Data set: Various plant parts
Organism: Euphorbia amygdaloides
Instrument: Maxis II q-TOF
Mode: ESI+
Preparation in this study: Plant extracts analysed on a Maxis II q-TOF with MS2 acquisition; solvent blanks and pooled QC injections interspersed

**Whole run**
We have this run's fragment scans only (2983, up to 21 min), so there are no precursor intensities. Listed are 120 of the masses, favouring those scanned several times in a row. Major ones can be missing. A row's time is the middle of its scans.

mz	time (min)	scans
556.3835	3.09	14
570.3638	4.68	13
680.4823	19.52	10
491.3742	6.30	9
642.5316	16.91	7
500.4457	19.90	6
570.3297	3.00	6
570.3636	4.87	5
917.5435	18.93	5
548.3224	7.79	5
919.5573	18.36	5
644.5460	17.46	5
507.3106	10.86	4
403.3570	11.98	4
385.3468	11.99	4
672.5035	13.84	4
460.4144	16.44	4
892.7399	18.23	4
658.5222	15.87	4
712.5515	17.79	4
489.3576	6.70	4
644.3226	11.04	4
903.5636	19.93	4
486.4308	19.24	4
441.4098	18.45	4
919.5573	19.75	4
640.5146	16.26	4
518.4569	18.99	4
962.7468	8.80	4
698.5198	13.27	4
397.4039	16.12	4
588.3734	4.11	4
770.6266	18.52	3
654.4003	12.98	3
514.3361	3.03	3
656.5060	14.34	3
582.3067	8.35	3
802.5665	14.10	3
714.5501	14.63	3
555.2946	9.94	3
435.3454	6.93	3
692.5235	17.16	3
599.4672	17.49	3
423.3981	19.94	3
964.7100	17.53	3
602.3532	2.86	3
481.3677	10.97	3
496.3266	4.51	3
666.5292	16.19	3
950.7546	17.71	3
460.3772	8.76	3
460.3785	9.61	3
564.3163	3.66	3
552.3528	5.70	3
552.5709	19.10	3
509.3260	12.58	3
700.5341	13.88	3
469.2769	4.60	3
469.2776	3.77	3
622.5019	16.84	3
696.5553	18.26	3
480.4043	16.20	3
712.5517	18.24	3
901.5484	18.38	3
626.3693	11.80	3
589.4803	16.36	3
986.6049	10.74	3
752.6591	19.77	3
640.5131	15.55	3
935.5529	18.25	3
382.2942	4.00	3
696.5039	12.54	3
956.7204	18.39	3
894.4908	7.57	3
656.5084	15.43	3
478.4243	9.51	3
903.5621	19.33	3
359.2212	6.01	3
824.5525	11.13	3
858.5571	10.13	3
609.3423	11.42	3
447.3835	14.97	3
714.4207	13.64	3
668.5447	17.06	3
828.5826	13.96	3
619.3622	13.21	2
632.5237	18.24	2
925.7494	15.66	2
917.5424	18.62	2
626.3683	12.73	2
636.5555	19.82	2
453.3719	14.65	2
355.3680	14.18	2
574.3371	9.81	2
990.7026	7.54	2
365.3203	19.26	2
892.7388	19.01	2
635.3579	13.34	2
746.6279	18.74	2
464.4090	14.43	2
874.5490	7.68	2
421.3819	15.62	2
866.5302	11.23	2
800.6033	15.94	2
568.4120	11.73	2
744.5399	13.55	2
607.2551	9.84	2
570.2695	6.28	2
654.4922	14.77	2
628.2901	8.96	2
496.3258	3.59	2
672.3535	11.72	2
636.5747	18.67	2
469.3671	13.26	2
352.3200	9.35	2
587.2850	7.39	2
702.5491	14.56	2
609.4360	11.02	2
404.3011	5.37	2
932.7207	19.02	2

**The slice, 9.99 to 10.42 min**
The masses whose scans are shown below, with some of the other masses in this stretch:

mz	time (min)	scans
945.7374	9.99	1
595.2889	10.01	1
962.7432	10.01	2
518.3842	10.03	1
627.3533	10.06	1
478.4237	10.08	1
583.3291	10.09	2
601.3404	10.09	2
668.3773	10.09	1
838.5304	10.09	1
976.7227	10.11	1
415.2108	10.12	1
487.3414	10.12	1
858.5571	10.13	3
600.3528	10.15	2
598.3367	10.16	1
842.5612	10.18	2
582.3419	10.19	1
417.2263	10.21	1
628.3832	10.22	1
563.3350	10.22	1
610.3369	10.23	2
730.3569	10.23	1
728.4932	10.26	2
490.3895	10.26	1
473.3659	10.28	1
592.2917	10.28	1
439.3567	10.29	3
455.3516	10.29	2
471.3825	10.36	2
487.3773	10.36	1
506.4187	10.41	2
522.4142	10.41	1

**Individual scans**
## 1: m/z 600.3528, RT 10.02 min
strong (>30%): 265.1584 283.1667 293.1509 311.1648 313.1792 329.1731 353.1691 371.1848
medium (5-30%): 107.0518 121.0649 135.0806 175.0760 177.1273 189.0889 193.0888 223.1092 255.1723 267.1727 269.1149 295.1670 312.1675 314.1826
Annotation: The ion is C34H50NO8+. (p = 0.97). Likely class: Prenol lipids. A better scan would help confirm this.
Fragment ions:
121.0649 C8H9O+
135.0806 C9H11O+
177.1273 C12H17O+
255.1723 C18H23O+
265.1584 C19H21O+
267.1727 C19H23O+
269.1149 C17H17O3+
283.1667 C19H23O2+
293.1509 C20H21O2+
295.1670 C20H23O2+
311.1648 C23H21N+•
313.1792 C20H25O3+
329.1731 C20H25O4+
371.1848 C22H27O5+

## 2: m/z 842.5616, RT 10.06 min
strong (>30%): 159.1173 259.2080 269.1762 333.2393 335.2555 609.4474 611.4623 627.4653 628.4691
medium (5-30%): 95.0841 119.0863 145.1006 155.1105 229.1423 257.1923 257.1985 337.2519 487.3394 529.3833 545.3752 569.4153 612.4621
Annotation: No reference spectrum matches. No confident formula. Fragments with one fitting formula: 145.1006 C11H13+.

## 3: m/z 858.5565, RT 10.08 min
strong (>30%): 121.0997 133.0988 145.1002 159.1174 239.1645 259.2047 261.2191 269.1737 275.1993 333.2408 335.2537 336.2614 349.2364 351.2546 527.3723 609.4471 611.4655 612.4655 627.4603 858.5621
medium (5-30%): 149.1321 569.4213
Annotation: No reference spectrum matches. No confident formula. Fragments with one fitting formula: 149.1321 C11H17+, 145.1002 C11H13+.

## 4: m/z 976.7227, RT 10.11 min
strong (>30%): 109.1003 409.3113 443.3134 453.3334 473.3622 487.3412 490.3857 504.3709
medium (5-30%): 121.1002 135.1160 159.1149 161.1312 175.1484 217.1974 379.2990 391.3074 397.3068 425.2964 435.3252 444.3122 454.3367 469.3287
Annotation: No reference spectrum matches. No confident formula. Fragments with one fitting formula: 135.1160 C10H15+, 109.1003 C8H13+.

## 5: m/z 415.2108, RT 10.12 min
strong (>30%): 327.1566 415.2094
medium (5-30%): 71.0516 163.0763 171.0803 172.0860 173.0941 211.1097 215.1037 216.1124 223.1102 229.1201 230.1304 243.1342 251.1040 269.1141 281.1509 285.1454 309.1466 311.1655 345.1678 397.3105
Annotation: Best ion formula, uncertain: C24H31O6+. This ion alone may not settle the call.

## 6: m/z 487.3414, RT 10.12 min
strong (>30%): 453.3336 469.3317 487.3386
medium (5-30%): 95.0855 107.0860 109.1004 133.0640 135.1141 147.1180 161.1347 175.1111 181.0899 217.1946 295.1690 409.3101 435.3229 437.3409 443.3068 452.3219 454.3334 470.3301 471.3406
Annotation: The ion is C30H47O5+.

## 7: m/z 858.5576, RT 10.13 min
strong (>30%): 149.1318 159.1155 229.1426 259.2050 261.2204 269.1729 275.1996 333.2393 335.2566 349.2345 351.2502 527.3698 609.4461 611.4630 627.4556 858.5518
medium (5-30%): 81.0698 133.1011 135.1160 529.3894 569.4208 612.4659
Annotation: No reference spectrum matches. No confident formula. Fragments with one fitting formula: 159.1155 C12H15+, 149.1318 C11H17+, 135.1160 C10H15+, 81.0698 C6H9+.

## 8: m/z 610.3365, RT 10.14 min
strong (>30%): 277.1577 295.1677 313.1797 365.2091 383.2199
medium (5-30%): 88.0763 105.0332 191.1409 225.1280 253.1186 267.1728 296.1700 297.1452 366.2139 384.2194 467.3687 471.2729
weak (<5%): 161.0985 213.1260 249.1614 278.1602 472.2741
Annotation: The ion is C35H48NO8+. (p = 1.00).
Fragment ions:
105.0332 C7H5O+
249.1614 C19H21+
267.1728 C19H23O+
277.1577 C20H21O+
295.1677 C20H23O2+
313.1797 C23H23N+•
365.2091 C24H29O3+
383.2199 C24H31O4+
471.2729 C28H39O6+

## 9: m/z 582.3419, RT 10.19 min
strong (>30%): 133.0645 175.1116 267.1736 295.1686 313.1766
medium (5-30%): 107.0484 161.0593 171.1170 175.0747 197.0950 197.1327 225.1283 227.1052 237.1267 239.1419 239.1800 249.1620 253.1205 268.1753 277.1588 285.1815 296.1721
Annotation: C34H48NO7+; most likely C34H44O7 as [M+NH4]+. No structure assigned. (p = 0.95). Likely class: Prenol lipids.
Fragment ions:
107.0484 C7H7O+
133.0645 C9H9O+
161.0593 C10H9O2+
175.0747 C11H11O2+
175.1116 C12H15O+
197.0950 C14H13O+
227.1052 C15H15O2+
237.1267 C17H17O+
239.1419 C17H19O+
249.1620 C19H21+
253.1205 C17H17O2+
267.1736 C19H23O+
295.1686 C20H23O2+
313.1766 C20H25O3+

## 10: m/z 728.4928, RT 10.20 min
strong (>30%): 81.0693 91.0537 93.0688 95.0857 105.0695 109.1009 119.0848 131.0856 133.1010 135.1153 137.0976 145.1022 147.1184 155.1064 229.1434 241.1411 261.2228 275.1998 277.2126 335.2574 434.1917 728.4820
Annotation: Best ion formula, uncertain: C39H70NO11+. (p = 0.81).
Fragment ions:
81.0693 C6H9+
91.0537 C7H7+
93.0688 C7H9+
95.0857 C7H11+
105.0695 C8H9+
109.1009 C8H13+
119.0848 C9H11+
131.0856 C10H11+
135.1153 C10H15+
155.1064 C9H15O2+
241.1411 C13H21O4+
275.1998 C18H27O2+
335.2574 C21H35O3+
728.4820 precursor

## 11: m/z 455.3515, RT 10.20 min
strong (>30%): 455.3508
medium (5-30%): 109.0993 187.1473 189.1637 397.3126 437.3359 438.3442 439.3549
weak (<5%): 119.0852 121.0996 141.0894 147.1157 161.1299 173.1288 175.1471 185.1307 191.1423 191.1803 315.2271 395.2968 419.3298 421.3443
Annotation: The ion is C30H47O3+.

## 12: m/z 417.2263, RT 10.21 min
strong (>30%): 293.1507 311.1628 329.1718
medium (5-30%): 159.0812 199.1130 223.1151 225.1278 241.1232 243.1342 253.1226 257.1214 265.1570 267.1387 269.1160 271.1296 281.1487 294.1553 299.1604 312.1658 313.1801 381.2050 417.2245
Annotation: C24H33O6+; most likely C24H32O6 as [M+H]+. No structure assigned. (p = 0.78). Likely class: Prenol lipids.
Fragment ions:
265.1570 C19H21O+
269.1160 C17H17O3+
311.1628 C20H23O3+
329.1718 C20H25O4+ loss of C4H8O2
381.2050 C24H29O4+ loss of 2 H2O
417.2245 precursor

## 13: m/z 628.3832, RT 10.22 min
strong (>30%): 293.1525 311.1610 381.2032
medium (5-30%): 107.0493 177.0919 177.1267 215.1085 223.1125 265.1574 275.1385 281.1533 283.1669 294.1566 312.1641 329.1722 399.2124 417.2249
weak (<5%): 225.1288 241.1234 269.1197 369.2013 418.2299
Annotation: Best ion formula, uncertain: C36H54NO8+. (p = 0.84).
Fragment ions:
107.0493 C7H7O+
177.1267 C12H17O+
265.1574 C19H21O+
281.1533 C19H21O2+
283.1669 C19H23O2+
293.1525 C20H21O2+
311.1610 C20H23O3+
329.1722 C20H25O4+
381.2032 C24H29O4+
399.2124 C24H31O5+
417.2249 C24H33O6+

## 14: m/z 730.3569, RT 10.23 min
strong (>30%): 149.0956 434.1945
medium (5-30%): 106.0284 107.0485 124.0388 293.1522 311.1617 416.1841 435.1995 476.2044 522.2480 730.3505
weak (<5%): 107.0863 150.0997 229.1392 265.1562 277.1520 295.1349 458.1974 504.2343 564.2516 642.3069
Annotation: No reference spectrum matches. No confident formula. Fragments with one fitting formula: 149.0956 C10H13O+, 124.0388 C6H6NO2+, 107.0485 C7H7O+.

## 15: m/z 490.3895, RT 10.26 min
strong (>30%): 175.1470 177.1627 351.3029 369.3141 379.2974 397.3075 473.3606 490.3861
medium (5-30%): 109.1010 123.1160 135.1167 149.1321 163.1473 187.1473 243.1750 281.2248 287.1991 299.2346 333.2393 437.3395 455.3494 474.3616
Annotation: C30H52NO4+; most likely C30H48O4 as [M+NH4]+. No structure assigned. (p = 0.83).
Fragment ions:
109.1010 C8H13+
123.1160 C9H15+
135.1167 C10H15+
149.1321 C11H17+
163.1473 C12H19+
175.1470 C13H19+
177.1627 C13H21+
187.1473 C14H19+
287.1991 C19H27O2+
299.2346 C21H31O+
333.2393 C21H33O3+
369.3141 C26H41O+
379.2974 C27H39O+
397.3075 C27H41O2+
437.3395 C30H45O2+ loss of 2 H2O + NH3
455.3494 C30H47O3+ loss of H2O + NH3
473.3606 C30H49O4+ loss of NH3
490.3861 precursor

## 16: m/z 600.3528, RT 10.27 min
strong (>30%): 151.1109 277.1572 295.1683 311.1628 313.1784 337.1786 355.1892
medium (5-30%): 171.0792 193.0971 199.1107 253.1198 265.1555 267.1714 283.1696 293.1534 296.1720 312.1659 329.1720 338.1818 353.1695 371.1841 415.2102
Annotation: Best ion formula, uncertain: C34H50NO8+. (p = 0.57).
Fragment ions:
151.1109 C10H15O+
171.0792 C12H11O+
199.1107 C14H15O+
253.1198 C17H17O2+
277.1572 C20H21O+
293.1534 C20H21O2+
295.1683 C20H23O2+
311.1628 C20H23O3+
313.1784 C20H25O3+
329.1720 C20H25O4+
337.1786 C22H25O3+
355.1892 C22H27O4+
371.1841 C22H27O5+
415.2102 C24H31O6+

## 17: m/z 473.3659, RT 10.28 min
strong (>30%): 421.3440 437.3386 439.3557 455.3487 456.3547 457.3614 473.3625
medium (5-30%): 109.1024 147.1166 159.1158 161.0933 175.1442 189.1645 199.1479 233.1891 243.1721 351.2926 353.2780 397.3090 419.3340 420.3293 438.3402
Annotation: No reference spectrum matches. No confident formula. Losses from the precursor: 3 H2O to 419.3340. Fragments with one fitting formula: 159.1158 C12H15+, 147.1166 C11H15+.

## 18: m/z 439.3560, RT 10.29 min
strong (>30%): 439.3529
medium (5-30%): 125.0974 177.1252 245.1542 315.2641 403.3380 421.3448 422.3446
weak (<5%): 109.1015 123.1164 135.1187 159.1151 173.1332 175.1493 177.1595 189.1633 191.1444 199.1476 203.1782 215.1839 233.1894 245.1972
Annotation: The ion is C30H47O2+.

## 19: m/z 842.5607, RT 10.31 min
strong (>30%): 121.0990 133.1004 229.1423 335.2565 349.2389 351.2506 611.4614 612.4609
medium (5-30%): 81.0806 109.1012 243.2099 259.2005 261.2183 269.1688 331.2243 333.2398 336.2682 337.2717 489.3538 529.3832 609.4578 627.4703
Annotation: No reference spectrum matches. No confident formula. Fragments with one fitting formula: 109.1012 C8H13+.

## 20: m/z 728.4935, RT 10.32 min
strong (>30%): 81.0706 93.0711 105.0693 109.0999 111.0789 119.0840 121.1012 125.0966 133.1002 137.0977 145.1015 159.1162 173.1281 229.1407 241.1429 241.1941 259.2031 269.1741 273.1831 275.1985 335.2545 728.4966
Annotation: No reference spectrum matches. No confident formula. Fragments with one fitting formula: 159.1162 C12H15+, 109.0999 C8H13+, 105.0693 C8H9+.

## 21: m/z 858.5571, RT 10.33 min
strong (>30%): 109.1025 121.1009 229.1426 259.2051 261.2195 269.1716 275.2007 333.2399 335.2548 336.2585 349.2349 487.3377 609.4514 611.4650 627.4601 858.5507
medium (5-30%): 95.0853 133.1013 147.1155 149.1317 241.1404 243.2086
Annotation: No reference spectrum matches. No confident formula. Fragments with one fitting formula: 149.1317 C11H17+, 147.1155 C11H15+, 95.0853 C7H11+.

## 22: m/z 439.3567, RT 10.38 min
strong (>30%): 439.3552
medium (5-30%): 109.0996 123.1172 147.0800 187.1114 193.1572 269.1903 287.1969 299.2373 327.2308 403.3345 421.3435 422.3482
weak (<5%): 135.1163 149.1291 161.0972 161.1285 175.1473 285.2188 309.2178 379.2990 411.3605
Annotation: The ion is C30H47O2+. (p = 0.99).
Fragment ions:
109.0996 C8H13+
135.1163 C10H15+
147.0800 C10H11O+
175.1473 C13H19+
187.1114 C13H15O+
193.1572 C13H21O+
285.2188 C20H29O+
327.2308 C22H31O2+
379.2990 C27H39O+ loss of C3H8O
403.3345 C30H43+ loss of 2 H2O
411.3605 C29H47O+ loss of CO
421.3435 C30H45O+ loss of H2O
439.3552 precursor

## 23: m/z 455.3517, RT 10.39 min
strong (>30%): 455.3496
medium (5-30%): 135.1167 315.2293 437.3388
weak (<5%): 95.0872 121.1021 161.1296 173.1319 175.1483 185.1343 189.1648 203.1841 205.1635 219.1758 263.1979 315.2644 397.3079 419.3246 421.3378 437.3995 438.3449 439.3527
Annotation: The ion is C30H47O3+.

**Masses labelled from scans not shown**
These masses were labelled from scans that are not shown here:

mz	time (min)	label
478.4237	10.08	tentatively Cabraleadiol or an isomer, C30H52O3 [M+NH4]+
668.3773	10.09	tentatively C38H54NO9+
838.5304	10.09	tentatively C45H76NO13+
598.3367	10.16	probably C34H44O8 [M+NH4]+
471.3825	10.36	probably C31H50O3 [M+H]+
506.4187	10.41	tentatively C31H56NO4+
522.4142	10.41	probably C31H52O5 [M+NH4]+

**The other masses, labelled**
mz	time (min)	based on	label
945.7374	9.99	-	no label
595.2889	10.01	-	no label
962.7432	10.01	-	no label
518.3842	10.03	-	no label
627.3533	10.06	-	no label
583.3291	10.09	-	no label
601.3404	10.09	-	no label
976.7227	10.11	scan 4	no label
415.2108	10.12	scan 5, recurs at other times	tentatively C24H31O6+ (perhaps background, or a peak's tail)
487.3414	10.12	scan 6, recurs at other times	probably C30H47O5+ (perhaps background, or a peak's tail)
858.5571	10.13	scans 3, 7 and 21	no label
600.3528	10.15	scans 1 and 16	probably C34H50NO8+
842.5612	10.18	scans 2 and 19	no label
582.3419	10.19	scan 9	probably C34H44O7 [M+NH4]+
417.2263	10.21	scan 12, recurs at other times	probably C24H32O6 [M+H]+ (perhaps background, or a peak's tail)
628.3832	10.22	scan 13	tentatively C36H54NO8+
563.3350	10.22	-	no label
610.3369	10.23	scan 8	C35H48NO8+
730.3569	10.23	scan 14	no label
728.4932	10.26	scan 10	tentatively C39H70NO11+
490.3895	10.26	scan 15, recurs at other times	probably C30H48O4 [M+NH4]+ (perhaps background, or a peak's tail)
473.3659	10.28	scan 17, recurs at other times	no label (perhaps background, or a peak's tail)
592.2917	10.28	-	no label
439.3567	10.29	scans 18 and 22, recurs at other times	probably C30H47O2+ (perhaps background, or a peak's tail)
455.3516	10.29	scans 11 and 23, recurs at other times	probably C30H47O3+ (perhaps background, or a peak's tail)
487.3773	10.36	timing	probably [M+H-H2O]+ of the molecule that gives 522.4142 (C31H52O5)

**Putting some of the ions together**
- At 10.41 min, 2 masses probably come from one molecule, C31H52O5: 522.4142 [M+NH4]+ and 487.3773 [M+H-H2O]+.